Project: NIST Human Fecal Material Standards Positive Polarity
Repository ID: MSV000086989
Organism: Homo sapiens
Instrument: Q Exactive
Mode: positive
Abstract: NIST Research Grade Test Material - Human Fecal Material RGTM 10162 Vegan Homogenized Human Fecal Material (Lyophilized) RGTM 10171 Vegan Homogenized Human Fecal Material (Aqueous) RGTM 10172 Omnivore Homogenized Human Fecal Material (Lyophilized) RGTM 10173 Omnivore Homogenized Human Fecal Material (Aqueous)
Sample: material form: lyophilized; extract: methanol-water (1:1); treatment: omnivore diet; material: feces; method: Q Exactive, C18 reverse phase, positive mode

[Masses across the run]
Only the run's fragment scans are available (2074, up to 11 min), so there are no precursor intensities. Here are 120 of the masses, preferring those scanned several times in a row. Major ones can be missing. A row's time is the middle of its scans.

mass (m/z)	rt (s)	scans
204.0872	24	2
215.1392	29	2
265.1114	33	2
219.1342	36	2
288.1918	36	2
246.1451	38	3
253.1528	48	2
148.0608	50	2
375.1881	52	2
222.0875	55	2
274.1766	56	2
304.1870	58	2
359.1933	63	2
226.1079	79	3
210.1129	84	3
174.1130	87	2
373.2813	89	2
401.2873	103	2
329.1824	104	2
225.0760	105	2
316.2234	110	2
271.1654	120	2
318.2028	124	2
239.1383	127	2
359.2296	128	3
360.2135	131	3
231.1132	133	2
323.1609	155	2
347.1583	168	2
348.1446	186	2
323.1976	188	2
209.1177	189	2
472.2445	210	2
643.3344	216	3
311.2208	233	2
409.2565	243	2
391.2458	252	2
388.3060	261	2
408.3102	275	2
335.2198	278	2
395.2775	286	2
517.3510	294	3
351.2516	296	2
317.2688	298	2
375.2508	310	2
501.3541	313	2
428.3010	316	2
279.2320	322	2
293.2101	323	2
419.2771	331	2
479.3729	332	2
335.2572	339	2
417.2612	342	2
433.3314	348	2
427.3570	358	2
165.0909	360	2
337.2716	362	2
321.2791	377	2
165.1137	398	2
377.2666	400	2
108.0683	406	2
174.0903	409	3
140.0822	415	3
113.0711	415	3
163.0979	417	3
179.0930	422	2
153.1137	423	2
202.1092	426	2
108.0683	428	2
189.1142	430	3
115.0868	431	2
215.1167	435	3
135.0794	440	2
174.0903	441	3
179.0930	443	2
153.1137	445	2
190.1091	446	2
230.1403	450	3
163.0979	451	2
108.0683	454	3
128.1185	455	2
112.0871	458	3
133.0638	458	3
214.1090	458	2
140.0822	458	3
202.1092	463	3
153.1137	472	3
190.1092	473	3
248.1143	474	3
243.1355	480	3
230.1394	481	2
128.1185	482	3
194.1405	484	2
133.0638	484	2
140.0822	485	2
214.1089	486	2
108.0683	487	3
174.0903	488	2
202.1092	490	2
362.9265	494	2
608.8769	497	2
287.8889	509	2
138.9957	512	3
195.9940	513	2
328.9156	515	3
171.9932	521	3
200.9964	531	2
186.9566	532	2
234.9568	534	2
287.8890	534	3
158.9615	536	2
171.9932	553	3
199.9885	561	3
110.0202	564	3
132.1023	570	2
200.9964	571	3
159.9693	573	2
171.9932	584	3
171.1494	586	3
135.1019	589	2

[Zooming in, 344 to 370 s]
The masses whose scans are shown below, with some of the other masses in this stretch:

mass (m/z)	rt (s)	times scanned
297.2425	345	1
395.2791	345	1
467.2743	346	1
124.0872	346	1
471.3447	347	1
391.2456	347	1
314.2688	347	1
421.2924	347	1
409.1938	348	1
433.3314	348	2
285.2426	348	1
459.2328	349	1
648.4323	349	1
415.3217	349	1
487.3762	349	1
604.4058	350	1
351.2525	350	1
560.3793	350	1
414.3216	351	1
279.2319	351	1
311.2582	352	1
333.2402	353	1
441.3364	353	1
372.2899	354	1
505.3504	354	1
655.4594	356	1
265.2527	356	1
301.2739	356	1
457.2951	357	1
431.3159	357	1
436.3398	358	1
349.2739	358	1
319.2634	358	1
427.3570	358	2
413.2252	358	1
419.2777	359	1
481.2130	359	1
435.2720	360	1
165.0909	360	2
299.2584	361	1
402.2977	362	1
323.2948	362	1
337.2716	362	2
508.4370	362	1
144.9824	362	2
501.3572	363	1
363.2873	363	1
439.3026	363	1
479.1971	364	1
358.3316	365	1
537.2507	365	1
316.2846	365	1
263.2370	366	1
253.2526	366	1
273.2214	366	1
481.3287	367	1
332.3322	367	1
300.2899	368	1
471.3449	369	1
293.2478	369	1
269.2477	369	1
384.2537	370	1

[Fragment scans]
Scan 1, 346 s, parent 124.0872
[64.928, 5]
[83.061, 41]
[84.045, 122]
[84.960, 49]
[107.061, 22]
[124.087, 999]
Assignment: Best ion formula, uncertain: C6H10N3+.

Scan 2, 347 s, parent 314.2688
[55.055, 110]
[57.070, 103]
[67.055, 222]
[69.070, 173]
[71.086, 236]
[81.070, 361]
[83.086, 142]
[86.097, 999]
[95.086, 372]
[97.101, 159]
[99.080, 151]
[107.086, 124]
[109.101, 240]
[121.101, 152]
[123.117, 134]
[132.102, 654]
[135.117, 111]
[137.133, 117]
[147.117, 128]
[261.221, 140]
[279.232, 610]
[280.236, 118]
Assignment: The ion is C18H36NO3+.
Fragment ions: 55.055 C4H7+; 57.070 C4H9+; 67.055 C5H7+; 69.070 C5H9+; 71.086 C5H11+; 81.070 C6H9+; 83.086 C6H11+; 95.086 C7H11+; 97.101 C7H13+; 99.080 C6H11O+; 107.086 C8H11+; 109.101 C8H13+; 121.101 C9H13+; 123.117 C9H15+; 135.117 C10H15+; 137.133 C10H17+; 147.117 C11H15+; 261.221 C18H29O+; 279.232 C18H31O2+

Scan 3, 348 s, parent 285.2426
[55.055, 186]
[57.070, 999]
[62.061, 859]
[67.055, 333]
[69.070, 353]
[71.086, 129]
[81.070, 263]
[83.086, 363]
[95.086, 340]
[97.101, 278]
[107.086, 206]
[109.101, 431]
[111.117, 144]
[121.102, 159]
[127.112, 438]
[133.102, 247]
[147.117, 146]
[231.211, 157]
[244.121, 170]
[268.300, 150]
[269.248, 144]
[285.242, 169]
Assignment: The ion is C17H33O3+.
Fragment ions: 55.055 C4H7+; 57.070 C4H9+; 67.055 C5H7+; 69.070 C5H9+; 71.086 C5H11+; 81.070 C6H9+; 83.086 C6H11+; 95.086 C7H11+; 97.101 C7H13+; 107.086 C8H11+; 109.101 C8H13+; 111.117 C8H15+; 121.102 C9H13+; 127.112 C8H15O+; 133.102 C10H13+; 147.117 C11H15+; 231.211 C17H27+; 285.242 precursor

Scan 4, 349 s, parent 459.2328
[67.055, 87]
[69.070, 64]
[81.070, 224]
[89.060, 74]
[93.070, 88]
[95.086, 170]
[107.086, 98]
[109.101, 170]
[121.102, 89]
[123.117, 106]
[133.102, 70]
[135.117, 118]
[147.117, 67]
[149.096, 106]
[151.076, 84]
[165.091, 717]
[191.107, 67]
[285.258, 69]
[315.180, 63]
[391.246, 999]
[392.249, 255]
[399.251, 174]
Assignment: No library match. Formula candidates: C21H35N2O9+ 0.10. By mass alone: 149.096 C10H13O+, 147.117 C11H15+, 135.117 C10H15+, 133.102 C10H13+, 123.117 C9H15+, 121.102 C9H13+, 109.101 C8H13+, 107.086 C8H11+, 95.086 C7H11+, 93.070 C7H9+, 89.060 C4H9O2+, 81.070 C6H9+, 69.070 C5H9+, 67.055 C5H7+.

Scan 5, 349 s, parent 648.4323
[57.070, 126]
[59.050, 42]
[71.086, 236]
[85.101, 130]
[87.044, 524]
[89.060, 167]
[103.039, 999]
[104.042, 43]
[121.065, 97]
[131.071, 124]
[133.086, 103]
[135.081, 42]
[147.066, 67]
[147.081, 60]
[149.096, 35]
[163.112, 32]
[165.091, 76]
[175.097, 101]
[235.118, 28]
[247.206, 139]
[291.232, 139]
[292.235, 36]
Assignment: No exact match. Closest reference: Nonoxynol-9, CCCCCCCCCc1ccc(OCCOCCOCCOCCOCCOCCOCCOCCOCCO)cc1 ([M+NH4]+ 634.4525), shifted by +13.9793 (+O -H2). 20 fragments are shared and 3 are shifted. That gives C33H58O11 ([M+NH4]+). Treat the relationship as a lead only.
Fragment ions: 57.070 C4H9+; 71.086 C5H11+; 85.101 C6H13+; 87.044 C4H7O2+; 89.060 C4H9O2+; 103.039 C4H7O3+; 121.065 C8H9O+; 131.071 C6H11O3+; 133.086 C6H13O3+; 135.081 C9H11O+; 147.066 C6H11O4+; 147.081 C10H11O+; 149.096 C10H13O+; 163.112 C11H15O+; 165.091 C10H13O2+; 175.097 C8H15O4+; 235.118 C10H19O6+; 247.206 C17H27O+; 291.232 C19H31O2+

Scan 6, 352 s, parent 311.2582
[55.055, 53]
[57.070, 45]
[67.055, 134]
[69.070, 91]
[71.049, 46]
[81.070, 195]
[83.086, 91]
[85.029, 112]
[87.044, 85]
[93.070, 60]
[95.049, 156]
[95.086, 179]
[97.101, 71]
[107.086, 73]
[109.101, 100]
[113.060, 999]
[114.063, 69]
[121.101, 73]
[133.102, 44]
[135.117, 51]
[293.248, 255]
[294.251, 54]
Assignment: The ion is C19H35O3+.
Fragment ions: 55.055 C4H7+; 57.070 C4H9+; 67.055 C5H7+; 69.070 C5H9+; 71.049 C4H7O+; 81.070 C6H9+; 83.086 C6H11+; 85.029 C4H5O2+; 87.044 C4H7O2+; 93.070 C7H9+; 95.049 C6H7O+; 95.086 C7H11+; 97.101 C7H13+; 107.086 C8H11+; 109.101 C8H13+; 113.060 C6H9O2+; 121.101 C9H13+; 133.102 C10H13+; 135.117 C10H15+; 293.248 C19H33O2+

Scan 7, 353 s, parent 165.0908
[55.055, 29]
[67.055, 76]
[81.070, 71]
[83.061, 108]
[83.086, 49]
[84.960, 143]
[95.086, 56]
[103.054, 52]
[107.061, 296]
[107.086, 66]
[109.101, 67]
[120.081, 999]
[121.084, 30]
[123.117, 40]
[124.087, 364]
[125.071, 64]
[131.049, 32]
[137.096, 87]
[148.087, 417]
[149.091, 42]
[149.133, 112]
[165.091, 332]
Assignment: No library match. No confident formula. By mass alone: 148.087 C8H10N3+, 137.096 C9H13O+, 125.071 C6H9N2O+, 124.087 C6H10N3+, 120.081 C8H10N+, 109.101 C8H13+, 107.086 C8H11+, 107.061 C6H7N2+, 103.054 C8H7+, 95.086 C7H11+, 81.070 C6H9+, 67.055 C5H7+. Possible markers: 120.081 (phenylalanine immonium).

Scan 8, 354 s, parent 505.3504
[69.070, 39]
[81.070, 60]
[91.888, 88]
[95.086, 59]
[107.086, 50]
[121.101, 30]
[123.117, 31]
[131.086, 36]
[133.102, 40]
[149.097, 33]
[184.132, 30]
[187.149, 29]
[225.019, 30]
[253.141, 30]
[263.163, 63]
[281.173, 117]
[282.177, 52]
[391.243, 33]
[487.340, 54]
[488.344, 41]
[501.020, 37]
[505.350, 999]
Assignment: Best ion formula, uncertain: C28H50NaO6+.
Fragment ions: 69.070 C5H9+; 81.070 C6H9+; 95.086 C7H11+; 107.086 C8H11+; 121.101 C9H13+; 123.117 C9H15+; 131.086 C10H11+; 133.102 C10H13+; 149.097 C10H13O+; 187.149 C14H19+; 253.141 C12H22NaO4+; 263.163 C14H24NaO3+; 281.173 C14H26NaO4+; 487.340 C28H48NaO5+; 505.350 precursor

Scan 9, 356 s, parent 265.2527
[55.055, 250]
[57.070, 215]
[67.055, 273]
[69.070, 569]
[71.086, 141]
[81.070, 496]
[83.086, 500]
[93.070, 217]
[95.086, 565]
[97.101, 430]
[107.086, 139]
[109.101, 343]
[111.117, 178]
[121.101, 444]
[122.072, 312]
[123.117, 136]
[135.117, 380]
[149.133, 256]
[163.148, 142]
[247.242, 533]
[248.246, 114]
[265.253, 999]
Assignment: The ion is C18H33O+. Likely class: Fatty Acyls.
Fragment ions: 55.055 C4H7+; 57.070 C4H9+; 67.055 C5H7+; 69.070 C5H9+; 71.086 C5H11+; 81.070 C6H9+; 83.086 C6H11+; 93.070 C7H9+; 95.086 C7H11+; 97.101 C7H13+; 107.086 C8H11+; 109.101 C8H13+; 111.117 C8H15+; 121.101 C9H13+; 123.117 C9H15+; 135.117 C10H15+; 149.133 C11H17+; 163.148 C12H19+; 247.242 C18H31+; 265.253 precursor

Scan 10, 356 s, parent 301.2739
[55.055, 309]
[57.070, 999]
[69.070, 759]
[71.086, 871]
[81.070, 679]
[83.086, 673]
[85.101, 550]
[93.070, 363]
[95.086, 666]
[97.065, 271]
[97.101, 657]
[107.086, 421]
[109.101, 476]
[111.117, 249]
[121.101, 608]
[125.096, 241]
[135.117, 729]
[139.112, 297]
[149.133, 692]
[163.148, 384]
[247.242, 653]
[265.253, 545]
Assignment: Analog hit: 16-hydroxypalmitic acid | O=C(O)CCCCCCCCCCCCCCCO | [M+H]+ | delta +28.0313 | +C2H4. 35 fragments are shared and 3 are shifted. Likely C18H36O3, observed as [M+H]+. Suggests C2H4 more (chain two carbons longer, or two methyls).
Fragment ions: 55.055 C4H7+; 57.070 C4H9+; 69.070 C5H9+; 71.086 C5H11+; 81.070 C6H9+; 83.086 C6H11+; 85.101 C6H13+; 93.070 C7H9+; 95.086 C7H11+; 97.065 C6H9O+; 97.101 C7H13+; 107.086 C8H11+; 109.101 C8H13+; 111.117 C8H15+; 121.101 C9H13+; 125.096 C8H13O+; 135.117 C10H15+; 139.112 C9H15O+; 149.133 C11H17+; 163.148 C12H19+; 247.242 C18H31+; 265.253 C18H33O+

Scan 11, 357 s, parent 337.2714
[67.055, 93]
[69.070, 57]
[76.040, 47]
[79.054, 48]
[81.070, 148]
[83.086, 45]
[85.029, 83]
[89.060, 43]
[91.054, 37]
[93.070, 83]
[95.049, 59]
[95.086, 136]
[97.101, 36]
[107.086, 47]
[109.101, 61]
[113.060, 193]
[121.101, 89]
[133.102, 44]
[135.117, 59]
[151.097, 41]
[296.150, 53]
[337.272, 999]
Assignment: Best ion formula, uncertain: C19H38NaO3+. This scan alone may not settle the call.
Fragment ions: 67.055 C5H7+; 69.070 C5H9+; 79.054 C6H7+; 81.070 C6H9+; 83.086 C6H11+; 85.029 C4H5O2+; 91.054 C7H7+; 93.070 C7H9+; 95.049 C6H7O+; 95.086 C7H11+; 97.101 C7H13+; 107.086 C8H11+; 109.101 C8H13+; 113.060 C6H9O2+; 121.101 C9H13+; 133.102 C10H13+; 135.117 C10H15+; 337.272 precursor

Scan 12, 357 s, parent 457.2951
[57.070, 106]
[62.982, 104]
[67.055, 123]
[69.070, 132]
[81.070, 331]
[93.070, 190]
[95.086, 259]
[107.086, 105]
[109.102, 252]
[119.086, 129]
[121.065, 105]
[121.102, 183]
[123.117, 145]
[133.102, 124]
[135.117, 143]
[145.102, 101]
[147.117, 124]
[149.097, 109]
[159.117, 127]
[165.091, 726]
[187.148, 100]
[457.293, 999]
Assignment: Best ion formula, uncertain: C26H42NaO5+.
Fragment ions: 57.070 C4H9+; 67.055 C5H7+; 69.070 C5H9+; 81.070 C6H9+; 93.070 C7H9+; 95.086 C7H11+; 107.086 C8H11+; 109.102 C8H13+; 119.086 C9H11+; 121.065 C8H9O+; 121.102 C9H13+; 123.117 C9H15+; 133.102 C10H13+; 135.117 C10H15+; 145.102 C11H13+; 147.117 C11H15+; 149.097 C10H13O+; 159.117 C12H15+; 165.091 C10H13O2+; 187.148 C14H19+; 457.293 precursor

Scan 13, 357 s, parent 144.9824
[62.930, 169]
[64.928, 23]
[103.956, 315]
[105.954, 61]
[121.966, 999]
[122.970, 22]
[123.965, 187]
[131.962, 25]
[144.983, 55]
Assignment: Likely inorganic or metal-containing ion.

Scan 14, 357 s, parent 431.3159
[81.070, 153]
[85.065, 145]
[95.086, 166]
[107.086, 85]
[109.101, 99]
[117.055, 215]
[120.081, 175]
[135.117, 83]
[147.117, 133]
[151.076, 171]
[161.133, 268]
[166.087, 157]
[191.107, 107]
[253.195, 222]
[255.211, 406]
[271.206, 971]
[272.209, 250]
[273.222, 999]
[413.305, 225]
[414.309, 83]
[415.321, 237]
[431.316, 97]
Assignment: Precursor ion composition C27H43O4+; no structure assigned.
Fragment ions: 81.070 C6H9+; 85.065 C5H9O+; 95.086 C7H11+; 107.086 C8H11+; 109.101 C8H13+; 117.055 C5H9O3+; 135.117 C10H15+; 147.117 C11H15+; 151.076 C9H11O2+; 161.133 C12H17+; 191.107 C12H15O2+; 253.195 C19H25+; 255.211 C19H27+; 271.206 C19H27O+; 273.222 C19H29O+; 413.305 C27H41O3+; 431.316 precursor

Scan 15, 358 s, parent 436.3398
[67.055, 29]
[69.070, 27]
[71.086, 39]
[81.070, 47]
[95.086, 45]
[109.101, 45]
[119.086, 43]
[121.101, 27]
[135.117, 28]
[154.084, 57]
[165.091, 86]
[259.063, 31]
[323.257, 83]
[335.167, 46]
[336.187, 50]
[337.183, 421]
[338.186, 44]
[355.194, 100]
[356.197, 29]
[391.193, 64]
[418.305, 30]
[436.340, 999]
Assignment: Best ion formula, uncertain: C24H47NNaO4+.

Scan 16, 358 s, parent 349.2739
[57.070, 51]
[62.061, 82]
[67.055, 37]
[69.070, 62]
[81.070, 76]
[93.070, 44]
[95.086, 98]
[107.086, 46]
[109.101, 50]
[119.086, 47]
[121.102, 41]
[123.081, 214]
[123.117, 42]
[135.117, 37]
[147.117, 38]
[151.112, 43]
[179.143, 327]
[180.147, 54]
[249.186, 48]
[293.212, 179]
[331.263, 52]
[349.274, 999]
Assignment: The ion is C22H37O3+.
Fragment ions: 57.070 C4H9+; 67.055 C5H7+; 69.070 C5H9+; 81.070 C6H9+; 93.070 C7H9+; 95.086 C7H11+; 107.086 C8H11+; 109.101 C8H13+; 119.086 C9H11+; 121.102 C9H13+; 123.081 C8H11O+; 123.117 C9H15+; 135.117 C10H15+; 147.117 C11H15+; 151.112 C10H15O+; 179.143 C12H19O+; 249.186 C16H25O2+; 293.212 C18H29O3+; 331.263 C22H35O2+; 349.274 precursor

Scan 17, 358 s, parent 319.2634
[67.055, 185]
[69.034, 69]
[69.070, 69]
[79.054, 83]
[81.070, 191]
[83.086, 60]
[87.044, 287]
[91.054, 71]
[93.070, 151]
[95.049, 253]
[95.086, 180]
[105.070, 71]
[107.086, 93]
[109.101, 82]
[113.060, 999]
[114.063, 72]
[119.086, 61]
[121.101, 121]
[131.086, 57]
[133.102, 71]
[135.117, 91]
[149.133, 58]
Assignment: The ion is C21H35O2+.
Fragment ions: 67.055 C5H7+; 69.034 C4H5O+; 69.070 C5H9+; 79.054 C6H7+; 81.070 C6H9+; 83.086 C6H11+; 87.044 C4H7O2+; 91.054 C7H7+; 93.070 C7H9+; 95.049 C6H7O+; 95.086 C7H11+; 105.070 C8H9+; 107.086 C8H11+; 109.101 C8H13+; 113.060 C6H9O2+; 119.086 C9H11+; 121.101 C9H13+; 131.086 C10H11+; 133.102 C10H13+; 135.117 C10H15+; 149.133 C11H17+

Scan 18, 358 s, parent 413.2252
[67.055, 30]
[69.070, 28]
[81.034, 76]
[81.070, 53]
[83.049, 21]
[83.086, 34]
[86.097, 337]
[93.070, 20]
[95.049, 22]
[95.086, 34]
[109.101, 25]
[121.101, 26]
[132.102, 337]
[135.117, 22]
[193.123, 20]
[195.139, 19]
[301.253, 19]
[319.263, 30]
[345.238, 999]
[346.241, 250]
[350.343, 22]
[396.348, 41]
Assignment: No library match. Formula candidates: C24H33N2O2S+ 0.13. By mass alone: 132.102 C6H14NO2+, 86.097 C5H12N+, 81.070 C6H9+, 81.034 C5H5O+. Possible markers: 86.097 (leucine or isoleucine immonium).

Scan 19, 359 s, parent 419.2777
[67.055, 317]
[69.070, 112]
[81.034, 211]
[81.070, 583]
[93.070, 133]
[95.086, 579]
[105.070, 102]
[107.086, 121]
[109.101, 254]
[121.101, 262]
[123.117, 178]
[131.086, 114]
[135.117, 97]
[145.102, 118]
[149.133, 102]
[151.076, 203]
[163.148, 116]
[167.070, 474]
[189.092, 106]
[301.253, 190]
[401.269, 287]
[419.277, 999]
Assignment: Best ion formula, uncertain: C23H40NaO5+. This scan alone may not settle the call.
Fragment ions: 67.055 C5H7+; 69.070 C5H9+; 81.034 C5H5O+; 81.070 C6H9+; 93.070 C7H9+; 95.086 C7H11+; 105.070 C8H9+; 107.086 C8H11+; 109.101 C8H13+; 121.101 C9H13+; 123.117 C9H15+; 131.086 C10H11+; 135.117 C10H15+; 145.102 C11H13+; 149.133 C11H17+; 151.076 C9H11O2+; 163.148 C12H19+; 167.070 C9H11O3+; 189.092 C12H13O2+; 301.253 C21H33O+; 419.277 precursor

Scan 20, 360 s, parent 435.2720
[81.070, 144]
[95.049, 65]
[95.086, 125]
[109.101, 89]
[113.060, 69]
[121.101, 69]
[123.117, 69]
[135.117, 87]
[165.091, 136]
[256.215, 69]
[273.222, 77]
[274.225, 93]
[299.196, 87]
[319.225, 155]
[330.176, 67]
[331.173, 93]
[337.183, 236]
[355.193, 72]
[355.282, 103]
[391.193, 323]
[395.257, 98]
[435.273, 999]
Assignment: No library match. No confident formula. By mass alone: 135.117 C10H15+, 123.117 C9H15+, 121.101 C9H13+, 113.060 C6H9O2+, 109.101 C8H13+, 95.086 C7H11+, 95.049 C6H7O+, 81.070 C6H9+.

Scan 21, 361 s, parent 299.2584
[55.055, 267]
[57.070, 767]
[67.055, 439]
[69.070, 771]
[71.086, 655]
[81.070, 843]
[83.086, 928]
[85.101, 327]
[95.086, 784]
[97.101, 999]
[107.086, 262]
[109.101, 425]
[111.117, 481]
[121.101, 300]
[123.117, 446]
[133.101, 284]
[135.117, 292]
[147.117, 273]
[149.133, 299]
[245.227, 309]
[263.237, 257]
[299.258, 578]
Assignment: The ion is C18H35O3+. Likely class: Fatty Acyls.
Fragment ions: 55.055 C4H7+; 57.070 C4H9+; 67.055 C5H7+; 69.070 C5H9+; 71.086 C5H11+; 81.070 C6H9+; 83.086 C6H11+; 85.101 C6H13+; 95.086 C7H11+; 97.101 C7H13+; 107.086 C8H11+; 109.101 C8H13+; 111.117 C8H15+; 121.101 C9H13+; 123.117 C9H15+; 133.101 C10H13+; 135.117 C10H15+; 147.117 C11H15+; 149.133 C11H17+; 245.227 C18H29+; 263.237 C18H31O+; 299.258 precursor

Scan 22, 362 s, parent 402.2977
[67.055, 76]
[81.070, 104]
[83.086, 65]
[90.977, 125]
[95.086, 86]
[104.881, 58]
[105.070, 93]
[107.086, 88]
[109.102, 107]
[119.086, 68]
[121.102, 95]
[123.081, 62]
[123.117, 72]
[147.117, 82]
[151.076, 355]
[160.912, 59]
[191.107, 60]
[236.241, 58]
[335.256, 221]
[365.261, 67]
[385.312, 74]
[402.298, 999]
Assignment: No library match. No confident formula. By mass alone: 151.076 C9H11O2+, 147.117 C11H15+, 123.117 C9H15+, 123.081 C8H11O+, 121.102 C9H13+, 119.086 C9H11+, 109.102 C8H13+, 107.086 C8H11+, 105.070 C8H9+, 95.086 C7H11+, 83.086 C6H11+, 81.070 C6H9+, 67.055 C5H7+.

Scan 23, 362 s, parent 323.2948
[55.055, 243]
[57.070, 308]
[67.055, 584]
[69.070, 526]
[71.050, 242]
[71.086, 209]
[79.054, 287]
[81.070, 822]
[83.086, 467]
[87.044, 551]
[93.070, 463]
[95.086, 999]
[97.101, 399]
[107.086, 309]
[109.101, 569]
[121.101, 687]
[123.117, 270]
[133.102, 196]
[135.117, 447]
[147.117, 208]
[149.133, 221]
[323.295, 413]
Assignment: The ion is C21H39O2+.
Fragment ions: 55.055 C4H7+; 57.070 C4H9+; 67.055 C5H7+; 69.070 C5H9+; 71.050 C4H7O+; 71.086 C5H11+; 79.054 C6H7+; 81.070 C6H9+; 83.086 C6H11+; 87.044 C4H7O2+; 93.070 C7H9+; 95.086 C7H11+; 97.101 C7H13+; 107.086 C8H11+; 109.101 C8H13+; 121.101 C9H13+; 123.117 C9H15+; 133.102 C10H13+; 135.117 C10H15+; 147.117 C11H15+; 149.133 C11H17+; 323.295 precursor

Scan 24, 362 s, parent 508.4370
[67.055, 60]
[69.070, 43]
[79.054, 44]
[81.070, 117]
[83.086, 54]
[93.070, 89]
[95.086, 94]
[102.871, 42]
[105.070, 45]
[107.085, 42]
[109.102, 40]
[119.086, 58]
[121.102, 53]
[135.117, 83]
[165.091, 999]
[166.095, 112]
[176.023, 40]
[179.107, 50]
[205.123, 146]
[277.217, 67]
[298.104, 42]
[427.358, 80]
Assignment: Best ion formula, uncertain: C31H58NO4+.
Fragment ions: 67.055 C5H7+; 69.070 C5H9+; 79.054 C6H7+; 81.070 C6H9+; 83.086 C6H11+; 93.070 C7H9+; 95.086 C7H11+; 105.070 C8H9+; 107.085 C8H11+; 109.102 C8H13+; 119.086 C9H11+; 121.102 C9H13+; 135.117 C10H15+; 165.091 C10H13O2+; 179.107 C11H15O2+; 205.123 C13H17O2+; 277.217 C18H29O2+; 427.358 C29H47O2+

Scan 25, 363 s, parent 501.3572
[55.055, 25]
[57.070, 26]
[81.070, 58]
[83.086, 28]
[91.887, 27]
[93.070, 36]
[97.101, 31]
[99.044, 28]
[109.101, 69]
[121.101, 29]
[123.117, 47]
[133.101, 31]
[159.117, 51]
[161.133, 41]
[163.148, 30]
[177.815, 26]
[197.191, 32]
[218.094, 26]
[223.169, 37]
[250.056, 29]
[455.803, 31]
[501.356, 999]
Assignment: Best ion formula, uncertain: C31H49O5+.
Fragment ions: 55.055 C4H7+; 57.070 C4H9+; 81.070 C6H9+; 83.086 C6H11+; 93.070 C7H9+; 97.101 C7H13+; 99.044 C5H7O2+; 109.101 C8H13+; 121.101 C9H13+; 123.117 C9H15+; 133.101 C10H13+; 159.117 C12H15+; 161.133 C12H17+; 163.148 C12H19+; 197.191 C13H25O+; 218.094 C13H14O3+•; 223.169 C14H23O2+; 501.356 precursor
Ranked candidates for C31H48O5 [M+H]+: 0.14 CC(=O)OC1CCC2(C)C(CCC3(C)C2C(O)C=C2C4C(C)CCCC4(C)CCC23C)C1(C)C(=O)O; 0.86 none of these

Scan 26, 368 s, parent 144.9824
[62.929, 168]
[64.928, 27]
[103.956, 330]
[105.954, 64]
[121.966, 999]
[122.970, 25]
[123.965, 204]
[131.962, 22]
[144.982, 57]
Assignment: Likely inorganic or metal-containing ion.

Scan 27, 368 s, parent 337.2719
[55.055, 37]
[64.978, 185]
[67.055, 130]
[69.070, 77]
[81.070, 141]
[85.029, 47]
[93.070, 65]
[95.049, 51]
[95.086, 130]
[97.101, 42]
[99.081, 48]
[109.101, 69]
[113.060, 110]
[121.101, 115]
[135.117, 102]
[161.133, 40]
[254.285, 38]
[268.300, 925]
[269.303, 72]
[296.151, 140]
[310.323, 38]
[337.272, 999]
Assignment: Best ion formula, uncertain: C19H38NaO3+.

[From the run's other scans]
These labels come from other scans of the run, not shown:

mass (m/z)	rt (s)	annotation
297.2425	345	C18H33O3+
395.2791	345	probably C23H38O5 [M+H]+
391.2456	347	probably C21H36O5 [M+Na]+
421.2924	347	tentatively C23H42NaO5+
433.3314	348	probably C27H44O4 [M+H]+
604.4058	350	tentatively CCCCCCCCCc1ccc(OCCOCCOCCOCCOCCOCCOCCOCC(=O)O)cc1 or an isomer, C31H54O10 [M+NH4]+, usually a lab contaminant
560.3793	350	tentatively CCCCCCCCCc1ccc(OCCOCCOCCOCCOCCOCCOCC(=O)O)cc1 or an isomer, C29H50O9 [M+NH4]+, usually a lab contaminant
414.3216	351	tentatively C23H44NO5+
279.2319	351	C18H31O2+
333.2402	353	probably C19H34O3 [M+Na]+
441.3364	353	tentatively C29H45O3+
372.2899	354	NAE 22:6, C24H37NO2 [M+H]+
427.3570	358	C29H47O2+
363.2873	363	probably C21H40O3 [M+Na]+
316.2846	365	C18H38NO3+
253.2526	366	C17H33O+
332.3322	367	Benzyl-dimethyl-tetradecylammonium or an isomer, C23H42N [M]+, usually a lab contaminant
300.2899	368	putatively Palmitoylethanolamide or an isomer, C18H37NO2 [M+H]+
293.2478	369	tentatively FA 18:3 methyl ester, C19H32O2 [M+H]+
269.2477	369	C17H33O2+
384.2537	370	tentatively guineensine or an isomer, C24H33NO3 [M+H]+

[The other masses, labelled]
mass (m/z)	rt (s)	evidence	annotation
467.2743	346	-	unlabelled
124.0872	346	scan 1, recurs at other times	tentatively C6H10N3+ (perhaps background, or a peak's tail)
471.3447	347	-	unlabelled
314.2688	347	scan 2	C18H36NO3+
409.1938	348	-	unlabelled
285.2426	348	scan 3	C17H33O3+
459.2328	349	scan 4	unlabelled
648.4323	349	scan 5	probably C33H58O11 [M+NH4]+
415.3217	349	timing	probably [M+H-H2O]+ of the molecule that gives 433.3314 (C27H44O4)
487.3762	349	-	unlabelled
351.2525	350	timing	probably [M+H-H2O]+ of the molecule that gives 391.2456 (C21H36O5)
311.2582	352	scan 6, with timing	probably [M+H]+ of the molecule that gives 333.2402 (C19H34O3)
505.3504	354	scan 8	tentatively C28H50NaO6+
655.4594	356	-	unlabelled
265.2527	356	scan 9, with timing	probably [M+H-2H2O]+ of the molecule that gives 301.2739 (C18H36O3)
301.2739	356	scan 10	probably C18H36O3 [M+H]+
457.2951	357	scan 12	tentatively C26H42NaO5+
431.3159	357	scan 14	C27H43O4+
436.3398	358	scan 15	tentatively C24H47NNaO4+
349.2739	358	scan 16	C22H37O3+
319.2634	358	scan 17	C21H35O2+
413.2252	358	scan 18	unlabelled
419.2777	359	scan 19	tentatively C23H40NaO5+
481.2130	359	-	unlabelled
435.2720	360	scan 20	unlabelled
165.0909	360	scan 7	unlabelled
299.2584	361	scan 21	C18H35O3+
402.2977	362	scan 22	unlabelled
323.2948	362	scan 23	C21H39O2+
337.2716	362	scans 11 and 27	tentatively C19H38NaO3+
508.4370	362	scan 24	tentatively C31H58NO4+
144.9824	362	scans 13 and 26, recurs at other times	probably an inorganic or metal-containing ion (perhaps background, or a peak's tail)
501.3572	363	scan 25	tentatively C31H49O5+
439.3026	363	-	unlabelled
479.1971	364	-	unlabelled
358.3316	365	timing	probably [M+NH4]+ of the molecule that gives 363.2873 (C21H40O3)
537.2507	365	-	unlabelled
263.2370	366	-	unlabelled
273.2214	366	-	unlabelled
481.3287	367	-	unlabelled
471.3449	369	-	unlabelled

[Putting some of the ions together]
- At 347 s, 2 masses probably come from one molecule, C21H36O5: 391.2456 [M+Na]+ and 351.2525 [M+H-H2O]+.
- At 348 s, 2 masses probably come from one molecule, C27H44O4: 433.3314 [M+H]+ and 415.3217 [M+H-H2O]+.
- At 353 s, 2 masses probably come from one molecule, C19H34O3: 333.2402 [M+Na]+ and 311.2582 [M+H]+.
- At 356 s, 2 masses probably come from one molecule, C18H36O3: 301.2739 [M+H]+ and 265.2527 [M+H-2H2O]+.
- At 363 s, 2 masses probably come from one molecule, C21H40O3: 363.2873 [M+Na]+ and 358.3316 [M+NH4]+.